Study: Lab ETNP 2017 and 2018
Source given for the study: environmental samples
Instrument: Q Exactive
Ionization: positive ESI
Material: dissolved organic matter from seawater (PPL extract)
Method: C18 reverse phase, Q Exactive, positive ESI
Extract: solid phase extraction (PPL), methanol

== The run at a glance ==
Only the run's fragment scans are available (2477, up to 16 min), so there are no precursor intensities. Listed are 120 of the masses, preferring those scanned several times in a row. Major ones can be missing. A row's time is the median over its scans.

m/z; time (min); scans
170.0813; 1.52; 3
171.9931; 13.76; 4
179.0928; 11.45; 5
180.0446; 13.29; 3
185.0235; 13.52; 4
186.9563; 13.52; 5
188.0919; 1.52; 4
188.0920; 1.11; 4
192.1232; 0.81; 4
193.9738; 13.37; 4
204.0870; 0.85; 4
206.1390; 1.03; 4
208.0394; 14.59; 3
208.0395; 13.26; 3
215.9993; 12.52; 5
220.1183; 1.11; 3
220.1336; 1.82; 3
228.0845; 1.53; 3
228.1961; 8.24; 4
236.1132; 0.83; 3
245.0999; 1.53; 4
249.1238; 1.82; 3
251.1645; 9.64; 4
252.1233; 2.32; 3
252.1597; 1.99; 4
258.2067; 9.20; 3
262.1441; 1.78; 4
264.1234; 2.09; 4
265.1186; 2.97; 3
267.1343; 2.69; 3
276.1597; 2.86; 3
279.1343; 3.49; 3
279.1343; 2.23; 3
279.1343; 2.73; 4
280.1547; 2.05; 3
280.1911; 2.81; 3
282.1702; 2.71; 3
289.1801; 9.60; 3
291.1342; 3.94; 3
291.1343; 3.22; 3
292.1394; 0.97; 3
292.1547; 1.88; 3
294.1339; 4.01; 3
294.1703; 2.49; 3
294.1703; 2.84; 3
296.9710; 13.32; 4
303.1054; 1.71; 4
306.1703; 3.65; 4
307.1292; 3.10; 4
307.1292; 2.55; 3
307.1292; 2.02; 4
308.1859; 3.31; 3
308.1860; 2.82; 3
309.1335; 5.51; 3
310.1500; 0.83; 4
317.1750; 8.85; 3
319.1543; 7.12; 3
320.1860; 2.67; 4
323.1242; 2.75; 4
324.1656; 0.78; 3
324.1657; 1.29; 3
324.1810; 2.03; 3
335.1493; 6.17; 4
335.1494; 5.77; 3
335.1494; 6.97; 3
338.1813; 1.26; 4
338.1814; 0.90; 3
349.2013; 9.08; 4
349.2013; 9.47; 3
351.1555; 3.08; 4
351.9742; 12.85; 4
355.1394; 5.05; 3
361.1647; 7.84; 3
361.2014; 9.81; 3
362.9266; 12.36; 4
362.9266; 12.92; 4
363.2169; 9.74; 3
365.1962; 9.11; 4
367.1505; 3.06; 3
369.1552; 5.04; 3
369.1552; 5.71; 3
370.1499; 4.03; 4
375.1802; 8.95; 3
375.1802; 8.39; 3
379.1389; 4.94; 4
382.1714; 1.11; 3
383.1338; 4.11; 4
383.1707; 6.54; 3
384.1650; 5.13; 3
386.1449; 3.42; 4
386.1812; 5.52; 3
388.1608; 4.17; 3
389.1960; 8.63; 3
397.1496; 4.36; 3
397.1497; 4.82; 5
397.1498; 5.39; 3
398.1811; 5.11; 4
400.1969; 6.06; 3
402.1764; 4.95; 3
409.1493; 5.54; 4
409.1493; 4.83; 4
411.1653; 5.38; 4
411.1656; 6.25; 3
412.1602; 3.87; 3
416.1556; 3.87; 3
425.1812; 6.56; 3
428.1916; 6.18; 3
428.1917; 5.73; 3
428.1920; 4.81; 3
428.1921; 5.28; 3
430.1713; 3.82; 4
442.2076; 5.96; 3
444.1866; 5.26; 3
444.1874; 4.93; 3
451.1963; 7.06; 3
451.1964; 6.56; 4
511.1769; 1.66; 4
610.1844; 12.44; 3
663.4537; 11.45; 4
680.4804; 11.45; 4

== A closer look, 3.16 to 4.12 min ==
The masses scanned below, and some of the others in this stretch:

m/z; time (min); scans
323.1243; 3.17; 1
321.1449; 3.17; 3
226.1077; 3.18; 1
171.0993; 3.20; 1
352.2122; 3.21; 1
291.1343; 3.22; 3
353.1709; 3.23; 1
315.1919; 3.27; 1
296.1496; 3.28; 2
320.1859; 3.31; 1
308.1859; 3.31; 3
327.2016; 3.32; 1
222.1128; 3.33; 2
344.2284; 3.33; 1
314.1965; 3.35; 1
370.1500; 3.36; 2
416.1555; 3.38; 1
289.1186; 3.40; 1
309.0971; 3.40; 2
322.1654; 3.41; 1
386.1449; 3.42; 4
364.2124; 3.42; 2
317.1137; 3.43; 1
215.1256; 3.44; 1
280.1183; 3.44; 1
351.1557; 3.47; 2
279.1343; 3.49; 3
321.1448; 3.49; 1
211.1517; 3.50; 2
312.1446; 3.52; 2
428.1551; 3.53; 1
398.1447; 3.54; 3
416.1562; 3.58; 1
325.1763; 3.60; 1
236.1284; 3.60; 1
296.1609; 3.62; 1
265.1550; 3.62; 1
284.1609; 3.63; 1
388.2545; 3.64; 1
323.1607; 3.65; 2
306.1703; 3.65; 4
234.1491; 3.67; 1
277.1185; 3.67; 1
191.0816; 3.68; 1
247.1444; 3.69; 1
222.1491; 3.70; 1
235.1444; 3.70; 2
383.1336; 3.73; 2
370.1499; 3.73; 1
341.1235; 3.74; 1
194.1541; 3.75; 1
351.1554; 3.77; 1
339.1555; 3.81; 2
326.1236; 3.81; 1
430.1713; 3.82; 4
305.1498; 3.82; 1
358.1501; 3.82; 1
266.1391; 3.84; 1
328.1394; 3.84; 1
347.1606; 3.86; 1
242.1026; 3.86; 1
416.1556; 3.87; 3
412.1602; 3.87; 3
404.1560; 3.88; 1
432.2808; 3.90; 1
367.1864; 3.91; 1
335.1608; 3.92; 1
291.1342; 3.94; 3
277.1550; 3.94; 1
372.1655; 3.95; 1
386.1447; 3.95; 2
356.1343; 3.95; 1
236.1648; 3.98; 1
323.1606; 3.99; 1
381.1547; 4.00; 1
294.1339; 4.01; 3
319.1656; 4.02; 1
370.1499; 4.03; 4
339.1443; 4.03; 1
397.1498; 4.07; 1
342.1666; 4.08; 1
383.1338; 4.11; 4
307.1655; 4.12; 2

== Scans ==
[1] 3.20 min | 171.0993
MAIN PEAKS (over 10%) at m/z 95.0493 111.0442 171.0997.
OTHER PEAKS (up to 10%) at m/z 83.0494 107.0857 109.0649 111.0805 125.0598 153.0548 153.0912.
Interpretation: Small ions: 125.0598 C7H9O2+, 111.0442 C6H7O2+, 95.0493 C6H7O+.

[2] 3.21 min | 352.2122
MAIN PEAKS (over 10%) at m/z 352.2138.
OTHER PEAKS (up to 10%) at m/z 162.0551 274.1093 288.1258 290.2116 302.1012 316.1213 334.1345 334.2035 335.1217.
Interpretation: Tentative composition C19H30NO5+. Another ion of the same compound would help confirm this.

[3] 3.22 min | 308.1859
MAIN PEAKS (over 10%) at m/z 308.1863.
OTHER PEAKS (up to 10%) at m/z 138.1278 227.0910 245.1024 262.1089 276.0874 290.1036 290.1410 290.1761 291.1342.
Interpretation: Ion formula C17H26NO4+; adduct and structure open. A better scan would help confirm this.

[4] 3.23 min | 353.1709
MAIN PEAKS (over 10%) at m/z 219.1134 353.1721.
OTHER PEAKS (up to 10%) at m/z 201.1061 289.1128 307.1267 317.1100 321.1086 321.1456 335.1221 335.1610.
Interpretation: Tentative composition C17H25N2O6+. A better scan would help confirm this.
Ranked candidates for C17H24N2O6 [M+H]+:
CCn1c(=O)c(=O)n(CC(O)C(O)C(O)CO)c2cc(C)c(C)cc21: 16%
COC(=O)CCN(CCOC(C)=O)c1cc(NC(C)=O)ccc1OC: 5%
other: 79%
Peaks:
219.1134 C12H15N2O2+
321.1456 C16H21N2O5+ (CH4O lost)
335.1610 C17H23N2O5+ (H2O lost)
353.1721 C17H25N2O6+ precursor

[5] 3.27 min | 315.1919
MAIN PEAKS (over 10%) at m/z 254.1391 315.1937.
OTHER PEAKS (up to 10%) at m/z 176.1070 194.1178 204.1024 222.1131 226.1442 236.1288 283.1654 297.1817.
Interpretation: Formula C15H26N2O5 ([M+H]+), rings plus double bonds: 4. No structure assigned.
Peaks:
194.1178 C11H16NO2+
204.1024 C12H14NO2+
222.1131 C12H16NO3+
226.1442 C12H20NO3+ (C3H7NO2 lost)
236.1288 C13H18NO3+
254.1391 C13H20NO4+ (C2H7NO lost)
283.1654 C14H23N2O4+ (CH4O lost)
297.1817 C15H25N2O4+ (H2O lost)
315.1937 C15H27N2O5+ precursor

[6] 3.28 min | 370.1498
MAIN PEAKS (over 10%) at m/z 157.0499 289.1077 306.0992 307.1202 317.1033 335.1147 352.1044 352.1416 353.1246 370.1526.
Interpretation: Losses from the precursor: NH3 to 353.1246. Small ions: 157.0499 C7H9O4+.

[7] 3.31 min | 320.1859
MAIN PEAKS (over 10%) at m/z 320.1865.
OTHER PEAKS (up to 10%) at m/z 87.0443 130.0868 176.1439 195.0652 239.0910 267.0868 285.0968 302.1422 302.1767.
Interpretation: Tentative composition C18H26NO4+.
Peaks:
87.0443 C4H7O2+
130.0868 C6H12NO2+
176.1439 C12H18N+
195.0652 C10H11O4+
320.1865 C18H26NO4+ precursor

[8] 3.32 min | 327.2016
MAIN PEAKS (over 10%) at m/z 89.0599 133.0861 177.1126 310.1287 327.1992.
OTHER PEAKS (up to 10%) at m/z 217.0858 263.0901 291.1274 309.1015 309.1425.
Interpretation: Tentatively heptaethylene glycol, OCCOCCOCCOCCOCCOCCOCCO or a related isomer (C14H30O8, [M+H]+).
Ranked candidates for C14H30O8 [M+H]+:
heptaethylene glycol, OCCOCCOCCOCCOCCOCCOCCO: 14%
other: 86%
Peaks:
89.0599 C4H9O2+
133.0861 C6H13O3+
177.1126 C8H17O4+
327.1992 C14H31O8+ precursor

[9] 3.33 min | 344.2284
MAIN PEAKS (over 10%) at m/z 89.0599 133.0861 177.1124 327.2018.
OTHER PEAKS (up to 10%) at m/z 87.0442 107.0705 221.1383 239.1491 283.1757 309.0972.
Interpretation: Appears at about the same time as scan 8, and the two masses fit one molecule, C14H30O8, as [M+H]+ there and [M+NH4]+ here. Best structure, with high confidence: heptaethylene glycol, OCCOCCOCCOCCOCCOCCOCCO (C14H30O8, [M+NH4]+).
Ranked candidates for C14H30O8 [M+NH4]+:
heptaethylene glycol, OCCOCCOCCOCCOCCOCCOCCO: 96%
other: 4%
Peaks:
89.0599 C4H9O2+ from *CCOCCO
133.0861 C6H13O3+ from *CCOCCOCCO
177.1124 C8H17O4+ from *CCOCCOCCOCCO
327.2018 C14H31O8+ (NH3 lost)

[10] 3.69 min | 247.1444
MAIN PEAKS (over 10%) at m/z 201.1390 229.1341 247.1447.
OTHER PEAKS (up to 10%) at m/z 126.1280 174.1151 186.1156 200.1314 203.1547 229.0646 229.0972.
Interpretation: Ion formula C14H19N2O2+; adduct and structure open.
Peaks:
201.1390 C13H17N2+ (CH2O2 lost)
203.1547 C13H19N2+ (CO2 lost)
229.1341 C14H17N2O+ (H2O lost)
247.1447 C14H19N2O2+ precursor

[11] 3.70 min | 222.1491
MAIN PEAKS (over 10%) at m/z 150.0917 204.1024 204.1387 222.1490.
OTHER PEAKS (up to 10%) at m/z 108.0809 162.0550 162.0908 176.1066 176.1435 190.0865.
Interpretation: Ion formula C13H20NO2+; adduct and structure open.
Peaks:
108.0809 C7H10N+
150.0917 C9H12NO+ (C4H8O lost)
162.0908 C10H12NO+ (C3H8O lost)
176.1066 C11H14NO+ (C2H6O lost)
176.1435 C12H18N+ (CH2O2 lost)
204.1387 C13H18NO+ (H2O lost)
222.1490 C13H20NO2+ precursor

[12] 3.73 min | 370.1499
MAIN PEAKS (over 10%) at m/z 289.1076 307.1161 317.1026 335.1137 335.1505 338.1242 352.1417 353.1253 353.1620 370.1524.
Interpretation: Ion formula C17H24NO8+; adduct and structure open.
Peaks:
289.1076 C16H17O5+
317.1026 C17H17O6+ (2 H2O + NH3 lost)
335.1137 C17H19O7+ (H2O + NH3 lost)
338.1242 C16H20NO7+ (CH4O lost)
370.1524 C17H24NO8+ precursor

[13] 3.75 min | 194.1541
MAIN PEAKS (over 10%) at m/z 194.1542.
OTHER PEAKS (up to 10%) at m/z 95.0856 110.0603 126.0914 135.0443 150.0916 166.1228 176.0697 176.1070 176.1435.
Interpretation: Ion formula C12H20NO+; adduct and structure open. Possibly formed in the source.
Peaks:
95.0856 C7H11+ (C5H9NO lost)
110.0603 C6H8NO+ (C6H12 lost)
126.0914 C7H12NO+ (C5H8 lost)
150.0916 C9H12NO+ (C3H8 lost)
166.1228 C10H16NO+ (C2H4 lost)
176.1435 C12H18N+ (H2O lost)
194.1542 C12H20NO+ precursor

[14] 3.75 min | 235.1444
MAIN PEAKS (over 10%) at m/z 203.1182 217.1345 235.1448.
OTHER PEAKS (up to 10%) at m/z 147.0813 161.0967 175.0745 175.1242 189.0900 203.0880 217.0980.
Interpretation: Ion C13H19N2O2+, likely [M+H]+ of C13H18N2O2; structure open.
Peaks:
147.0813 C10H11O+ (C3H8N2O lost)
175.1242 C11H15N2+ (C2H4O2 lost)
203.1182 C12H15N2O+ (CH4O lost)
217.1345 C13H17N2O+ (H2O lost)
235.1448 C13H19N2O2+ precursor

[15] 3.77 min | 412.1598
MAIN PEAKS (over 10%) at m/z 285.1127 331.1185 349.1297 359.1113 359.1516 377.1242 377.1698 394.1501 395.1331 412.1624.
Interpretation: Ion formula C19H26NO9+; adduct and structure open.
Peaks:
285.1127 C17H17O4+
331.1185 C18H19O6+
349.1297 C18H21O7+ (CH5NO2 lost)
377.1242 C19H21O8+ (H2O + NH3 lost)
394.1501 C19H24NO8+ (H2O lost)
395.1331 C19H23O9+ (NH3 lost)
412.1624 C19H26NO9+ precursor

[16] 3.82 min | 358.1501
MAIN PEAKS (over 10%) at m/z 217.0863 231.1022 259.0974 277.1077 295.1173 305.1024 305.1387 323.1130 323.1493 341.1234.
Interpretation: Ion formula C16H24NO8+; adduct and structure open.
Peaks:
217.0863 C13H13O3+
231.1022 C14H15O3+
259.0974 C15H15O4+
277.1077 C15H17O5+
295.1173 C15H19O6+ (CH5NO2 lost)
305.1024 C16H17O6+ (2 H2O + NH3 lost)
323.1130 C16H19O7+ (H2O + NH3 lost)
341.1234 C16H21O8+ (NH3 lost)

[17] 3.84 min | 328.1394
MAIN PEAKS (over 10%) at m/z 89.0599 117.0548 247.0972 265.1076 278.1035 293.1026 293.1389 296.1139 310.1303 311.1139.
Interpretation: Ion formula C15H22NO7+; adduct and structure open.
Peaks:
89.0599 C4H9O2+
117.0548 C5H9O3+
247.0972 C14H15O4+
265.1076 C14H17O5+ (CH5NO2 lost)
278.1035 C14H16NO5+
293.1026 C15H17O6+ (H2O + NH3 lost)
296.1139 C14H18NO6+ (CH4O lost)
311.1139 C15H19O7+ (NH3 lost)

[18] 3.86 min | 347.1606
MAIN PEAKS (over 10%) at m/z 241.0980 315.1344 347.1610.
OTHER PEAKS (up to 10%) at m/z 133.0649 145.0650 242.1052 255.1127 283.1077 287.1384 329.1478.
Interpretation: Ion formula C18H23N2O5+; adduct and structure open.
Peaks:
145.0650 C10H9O+
241.0980 C14H13N2O2+
255.1127 C15H15N2O2+ (C3H8O3 lost)
283.1077 C16H15N2O3+
315.1344 C17H19N2O4+ (CH4O lost)
347.1610 C18H23N2O5+ precursor

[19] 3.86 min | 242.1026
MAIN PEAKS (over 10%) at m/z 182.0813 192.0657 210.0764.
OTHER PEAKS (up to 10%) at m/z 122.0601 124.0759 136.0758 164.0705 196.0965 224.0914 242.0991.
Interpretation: Ion C11H16NO5+, likely [M+H]+ of C11H15NO5; structure open.
Peaks:
122.0601 C7H8NO+
124.0759 C7H10NO+
136.0758 C8H10NO+
164.0705 C9H10NO2+ (C2H6O3 lost)
182.0813 C9H12NO3+ (C2H4O2 lost)
192.0657 C10H10NO3+
210.0764 C10H12NO4+ (CH4O lost)
224.0914 C11H14NO4+ (H2O lost)

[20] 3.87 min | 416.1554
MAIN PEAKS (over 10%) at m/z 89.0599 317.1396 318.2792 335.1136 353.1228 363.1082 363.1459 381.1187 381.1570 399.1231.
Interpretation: Ion C18H26NO10+, likely [M+NH4]+ of C18H22O10; structure open.
Peaks:
89.0599 C4H9O2+
335.1136 C17H19O7+
353.1228 C17H21O8+ (CH5NO2 lost)
363.1082 C18H19O8+ (2 H2O + NH3 lost)
381.1187 C18H21O9+ (H2O + NH3 lost)

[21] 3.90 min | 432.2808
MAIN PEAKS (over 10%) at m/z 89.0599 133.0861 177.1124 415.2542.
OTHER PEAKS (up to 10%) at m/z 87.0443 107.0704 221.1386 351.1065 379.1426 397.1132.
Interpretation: Likely Nonaethylene glycol, OCCOCCOCCOCCOCCOCCOCCOCCOCCO (C18H38O10, [M+NH4]+). Class: Organooxygen compounds.
Ranked candidates for C18H38O10 [M+NH4]+:
Nonaethylene glycol, OCCOCCOCCOCCOCCOCCOCCOCCOCCO: 87%
other: 13%
Peaks:
87.0443 C4H7O2+
89.0599 C4H9O2+ from *CCOCCO
133.0861 C6H13O3+ from *CCOCCOCCO
177.1124 C8H17O4+ from *CCOCCOCCOCCO
415.2542 C18H39O10+ (NH3 lost)

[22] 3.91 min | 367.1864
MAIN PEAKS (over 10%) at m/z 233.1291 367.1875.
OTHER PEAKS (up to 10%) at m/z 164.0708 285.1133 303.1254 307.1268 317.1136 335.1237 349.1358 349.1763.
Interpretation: Tentative composition C18H27N2O6+. A better scan would help confirm this.
Peaks:
164.0708 C9H10NO2+
233.1291 C13H17N2O2+
285.1133 C17H17O4+
349.1763 C18H25N2O5+ (H2O lost)
367.1875 C18H27N2O6+ precursor

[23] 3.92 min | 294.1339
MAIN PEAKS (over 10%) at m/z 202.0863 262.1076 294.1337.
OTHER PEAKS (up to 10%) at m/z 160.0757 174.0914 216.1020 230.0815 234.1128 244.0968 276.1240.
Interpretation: Ion C15H20NO5+, likely [M+H]+ of C15H19NO5; structure open.
Peaks:
160.0757 C10H10NO+
174.0914 C11H12NO+
202.0863 C12H12NO2+ (C3H8O3 lost)
216.1020 C13H14NO2+ (C2H6O3 lost)
230.0815 C13H12NO3+
234.1128 C13H16NO3+ (C2H4O2 lost)
244.0968 C14H14NO3+
262.1076 C14H16NO4+ (CH4O lost)
276.1240 C15H18NO4+ (H2O lost)
294.1337 C15H20NO5+ precursor

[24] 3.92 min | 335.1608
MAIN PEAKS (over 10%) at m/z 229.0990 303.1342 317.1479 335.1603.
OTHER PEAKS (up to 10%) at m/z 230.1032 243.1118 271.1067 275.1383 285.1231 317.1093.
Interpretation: Ion formula C17H23N2O5+; adduct and structure open.
Peaks:
285.1231 C16H17N2O3+
303.1342 C16H19N2O4+ (CH4O lost)
335.1603 C17H23N2O5+ precursor

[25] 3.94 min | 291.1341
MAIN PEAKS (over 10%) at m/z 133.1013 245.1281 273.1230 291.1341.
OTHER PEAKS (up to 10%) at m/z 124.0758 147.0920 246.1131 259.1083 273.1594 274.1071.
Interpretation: Ion formula C15H19N2O4+; adduct and structure open.
Peaks:
124.0758 C7H10NO+
133.1013 C10H13+
147.0920 C9H11N2+
245.1281 C14H17N2O2+ (CH2O2 lost)
246.1131 C14H16NO3+ (CH3NO lost)
259.1083 C14H15N2O3+ (CH4O lost)
273.1230 C15H17N2O3+ (H2O lost)
274.1071 C15H16NO4+ (NH3 lost)
291.1341 C15H19N2O4+ precursor

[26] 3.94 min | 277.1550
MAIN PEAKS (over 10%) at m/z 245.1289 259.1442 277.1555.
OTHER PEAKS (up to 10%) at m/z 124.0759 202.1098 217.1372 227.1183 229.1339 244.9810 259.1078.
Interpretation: Tentative composition C15H21N2O3+.
Peaks:
227.1183 C14H15N2O+
229.1339 C14H17N2O+ (CH4O2 lost)
245.1289 C14H17N2O2+ (CH4O lost)
259.1442 C15H19N2O2+ (H2O lost)
277.1555 C15H21N2O3+ precursor

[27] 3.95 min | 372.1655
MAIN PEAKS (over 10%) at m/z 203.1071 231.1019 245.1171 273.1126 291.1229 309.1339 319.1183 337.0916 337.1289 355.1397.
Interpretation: Ion formula C17H26NO8+; adduct and structure open.
Peaks:
203.1071 C13H15O2+
231.1019 C14H15O3+
245.1171 C15H17O3+
273.1126 C16H17O4+
291.1229 C16H19O5+
309.1339 C16H21O6+ (CH5NO2 lost)
319.1183 C17H19O6+ (2 H2O + NH3 lost)
337.1289 C17H21O7+ (H2O + NH3 lost)
355.1397 C17H23O8+ (NH3 lost)

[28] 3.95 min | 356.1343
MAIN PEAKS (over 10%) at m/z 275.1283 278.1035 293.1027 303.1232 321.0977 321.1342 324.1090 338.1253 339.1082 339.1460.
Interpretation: Ion formula C16H22NO8+; adduct and structure open.
Peaks:
278.1035 C14H16NO5+ (C2H6O3 lost)
293.1027 C15H17O6+ (CH5NO2 lost)
321.0977 C16H17O7+ (H2O + NH3 lost)
324.1090 C15H18NO7+ (CH4O lost)
339.1082 C16H19O8+ (NH3 lost)

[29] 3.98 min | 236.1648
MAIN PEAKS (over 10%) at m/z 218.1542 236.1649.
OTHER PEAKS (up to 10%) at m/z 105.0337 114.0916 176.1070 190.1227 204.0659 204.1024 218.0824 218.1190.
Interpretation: Ion formula C14H22NO2+; adduct and structure open.
Peaks:
105.0337 C7H5O+
114.0916 C6H12NO+
176.1070 C11H14NO+ (C3H8O lost)
190.1227 C12H16NO+ (C2H6O lost)
218.1542 C14H20NO+ (H2O lost)
236.1649 C14H22NO2+ precursor

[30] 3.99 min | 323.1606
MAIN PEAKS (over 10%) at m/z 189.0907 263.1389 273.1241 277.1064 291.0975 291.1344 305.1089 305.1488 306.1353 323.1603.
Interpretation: Tentative composition C16H23N2O5+.
Peaks:
189.0907 C12H13O2+
263.1389 C14H19N2O3+ (C2H4O2 lost)
273.1241 C15H17N2O3+
291.1344 C15H19N2O4+ (CH4O lost)
323.1603 C16H23N2O5+ precursor

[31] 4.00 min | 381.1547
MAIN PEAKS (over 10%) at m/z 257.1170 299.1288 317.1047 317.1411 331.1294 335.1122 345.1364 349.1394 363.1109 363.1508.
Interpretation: Ion formula C19H25O8+; adduct and structure open. A better scan would help confirm this.

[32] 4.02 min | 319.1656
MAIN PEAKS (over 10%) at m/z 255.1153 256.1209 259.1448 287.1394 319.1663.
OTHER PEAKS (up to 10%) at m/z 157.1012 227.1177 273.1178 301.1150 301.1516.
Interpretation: Ion C17H23N2O4+, likely [M+H]+ of C17H22N2O4; structure open.
Peaks:
227.1177 C14H15N2O+ (C3H8O3 lost)
256.1209 C15H16N2O2+•
259.1448 C15H19N2O2+ (C2H4O2 lost)
287.1394 C16H19N2O3+ (CH4O lost)
319.1663 C17H23N2O4+ precursor

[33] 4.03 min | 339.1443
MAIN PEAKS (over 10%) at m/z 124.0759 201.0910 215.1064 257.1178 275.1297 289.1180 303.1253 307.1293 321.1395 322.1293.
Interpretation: Small ions: 124.0759 C7H10NO+.

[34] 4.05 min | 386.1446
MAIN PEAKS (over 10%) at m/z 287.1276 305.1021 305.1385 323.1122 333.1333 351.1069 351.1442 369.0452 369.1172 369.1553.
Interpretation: Ion formula C17H24NO9+; adduct and structure open.

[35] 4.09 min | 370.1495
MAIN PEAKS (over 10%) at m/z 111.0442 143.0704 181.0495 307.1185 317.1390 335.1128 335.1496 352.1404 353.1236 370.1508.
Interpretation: Ion formula C17H24NO8+; adduct and structure open.
Peaks:
111.0442 C6H7O2+
143.0704 C7H11O3+
181.0495 C9H9O4+
307.1185 C16H19O6+ (CH5NO2 lost)
335.1128 C17H19O7+ (H2O + NH3 lost)
352.1404 C17H22NO7+ (H2O lost)
353.1236 C17H21O8+ (NH3 lost)
370.1508 C17H24NO8+ precursor

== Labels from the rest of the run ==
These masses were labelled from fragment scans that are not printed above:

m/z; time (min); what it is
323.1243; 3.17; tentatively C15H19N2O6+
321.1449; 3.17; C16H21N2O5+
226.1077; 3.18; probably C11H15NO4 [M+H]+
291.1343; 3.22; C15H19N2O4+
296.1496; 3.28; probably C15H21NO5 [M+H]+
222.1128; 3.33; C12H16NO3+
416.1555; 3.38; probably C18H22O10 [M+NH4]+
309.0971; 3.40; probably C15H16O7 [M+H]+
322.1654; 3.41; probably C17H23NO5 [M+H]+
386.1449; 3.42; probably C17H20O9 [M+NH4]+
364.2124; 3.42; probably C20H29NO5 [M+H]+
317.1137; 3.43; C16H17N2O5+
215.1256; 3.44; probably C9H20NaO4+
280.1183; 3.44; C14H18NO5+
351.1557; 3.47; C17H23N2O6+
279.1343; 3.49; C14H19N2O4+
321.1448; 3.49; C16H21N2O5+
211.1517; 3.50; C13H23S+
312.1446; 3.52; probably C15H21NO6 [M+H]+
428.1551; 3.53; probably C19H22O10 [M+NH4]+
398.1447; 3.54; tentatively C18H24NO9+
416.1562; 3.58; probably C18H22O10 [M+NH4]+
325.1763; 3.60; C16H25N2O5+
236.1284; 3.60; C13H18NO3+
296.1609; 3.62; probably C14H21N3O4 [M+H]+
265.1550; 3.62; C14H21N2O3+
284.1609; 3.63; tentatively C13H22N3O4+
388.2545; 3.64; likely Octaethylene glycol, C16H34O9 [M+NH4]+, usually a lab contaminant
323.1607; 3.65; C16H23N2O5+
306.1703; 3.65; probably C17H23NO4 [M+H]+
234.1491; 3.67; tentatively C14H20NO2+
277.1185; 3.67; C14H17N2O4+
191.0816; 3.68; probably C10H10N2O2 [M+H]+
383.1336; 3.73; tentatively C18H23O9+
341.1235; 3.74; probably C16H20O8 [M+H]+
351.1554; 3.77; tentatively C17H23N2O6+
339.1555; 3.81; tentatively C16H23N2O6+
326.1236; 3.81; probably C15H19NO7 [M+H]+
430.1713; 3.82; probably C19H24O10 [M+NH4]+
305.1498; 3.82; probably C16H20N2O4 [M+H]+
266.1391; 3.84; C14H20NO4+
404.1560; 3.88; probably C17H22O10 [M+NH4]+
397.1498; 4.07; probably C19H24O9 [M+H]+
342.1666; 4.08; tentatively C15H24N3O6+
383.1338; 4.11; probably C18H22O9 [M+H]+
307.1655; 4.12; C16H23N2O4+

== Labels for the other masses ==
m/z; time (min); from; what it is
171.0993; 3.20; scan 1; unassigned
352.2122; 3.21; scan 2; tentatively C19H30NO5+
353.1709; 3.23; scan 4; tentatively C17H25N2O6+
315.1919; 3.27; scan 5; probably C15H26N2O5 [M+H]+
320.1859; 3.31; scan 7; tentatively C18H26NO4+
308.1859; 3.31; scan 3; probably C17H26NO4+
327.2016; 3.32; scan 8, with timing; probably [M+H]+ of the molecule that gives 344.2284 (heptaethylene glycol), usually a lab contaminant
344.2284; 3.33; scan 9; heptaethylene glycol, C14H30O8 [M+NH4]+, usually a lab contaminant
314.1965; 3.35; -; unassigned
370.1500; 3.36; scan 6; unassigned
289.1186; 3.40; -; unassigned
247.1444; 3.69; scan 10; C14H19N2O2+
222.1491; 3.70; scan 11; C13H20NO2+
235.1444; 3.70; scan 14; probably C13H18N2O2 [M+H]+
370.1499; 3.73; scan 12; C17H24NO8+
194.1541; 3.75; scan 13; C12H20NO+
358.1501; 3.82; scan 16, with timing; probably [M+NH4]+ of the molecule that gives 341.1235 (C16H20O8)
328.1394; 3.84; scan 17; C15H22NO7+
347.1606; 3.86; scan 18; C18H23N2O5+
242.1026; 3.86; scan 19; probably C11H15NO5 [M+H]+
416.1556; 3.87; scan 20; probably C18H22O10 [M+NH4]+
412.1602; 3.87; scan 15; C19H26NO9+
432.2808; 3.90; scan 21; likely Nonaethylene glycol, C18H38O10 [M+NH4]+, usually a lab contaminant
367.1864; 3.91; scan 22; tentatively C18H27N2O6+
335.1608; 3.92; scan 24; C17H23N2O5+
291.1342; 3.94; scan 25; C15H19N2O4+
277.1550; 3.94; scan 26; tentatively C15H21N2O3+
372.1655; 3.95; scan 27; C17H26NO8+
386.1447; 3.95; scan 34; probably C17H24NO9+
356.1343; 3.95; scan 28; C16H22NO8+
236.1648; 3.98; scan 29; C14H22NO2+
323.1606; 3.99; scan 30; tentatively C16H23N2O5+
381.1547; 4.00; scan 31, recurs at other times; probably C19H25O8+ (perhaps background, or a peak's tail)
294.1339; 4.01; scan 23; probably C15H19NO5 [M+H]+
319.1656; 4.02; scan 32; probably C17H22N2O4 [M+H]+
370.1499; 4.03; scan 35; C17H24NO8+
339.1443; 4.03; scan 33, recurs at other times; unassigned (perhaps background, or a peak's tail)

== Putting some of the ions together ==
- At 3.33 min, 2 masses probably come from one molecule, heptaethylene glycol (C14H30O8), usually a lab contaminant: 344.2284 [M+NH4]+ and 327.2016 [M+H]+.
- At 3.74 min, 2 masses probably come from one molecule, C16H20O8: 341.1235 [M+H]+ and 358.1501 [M+NH4]+.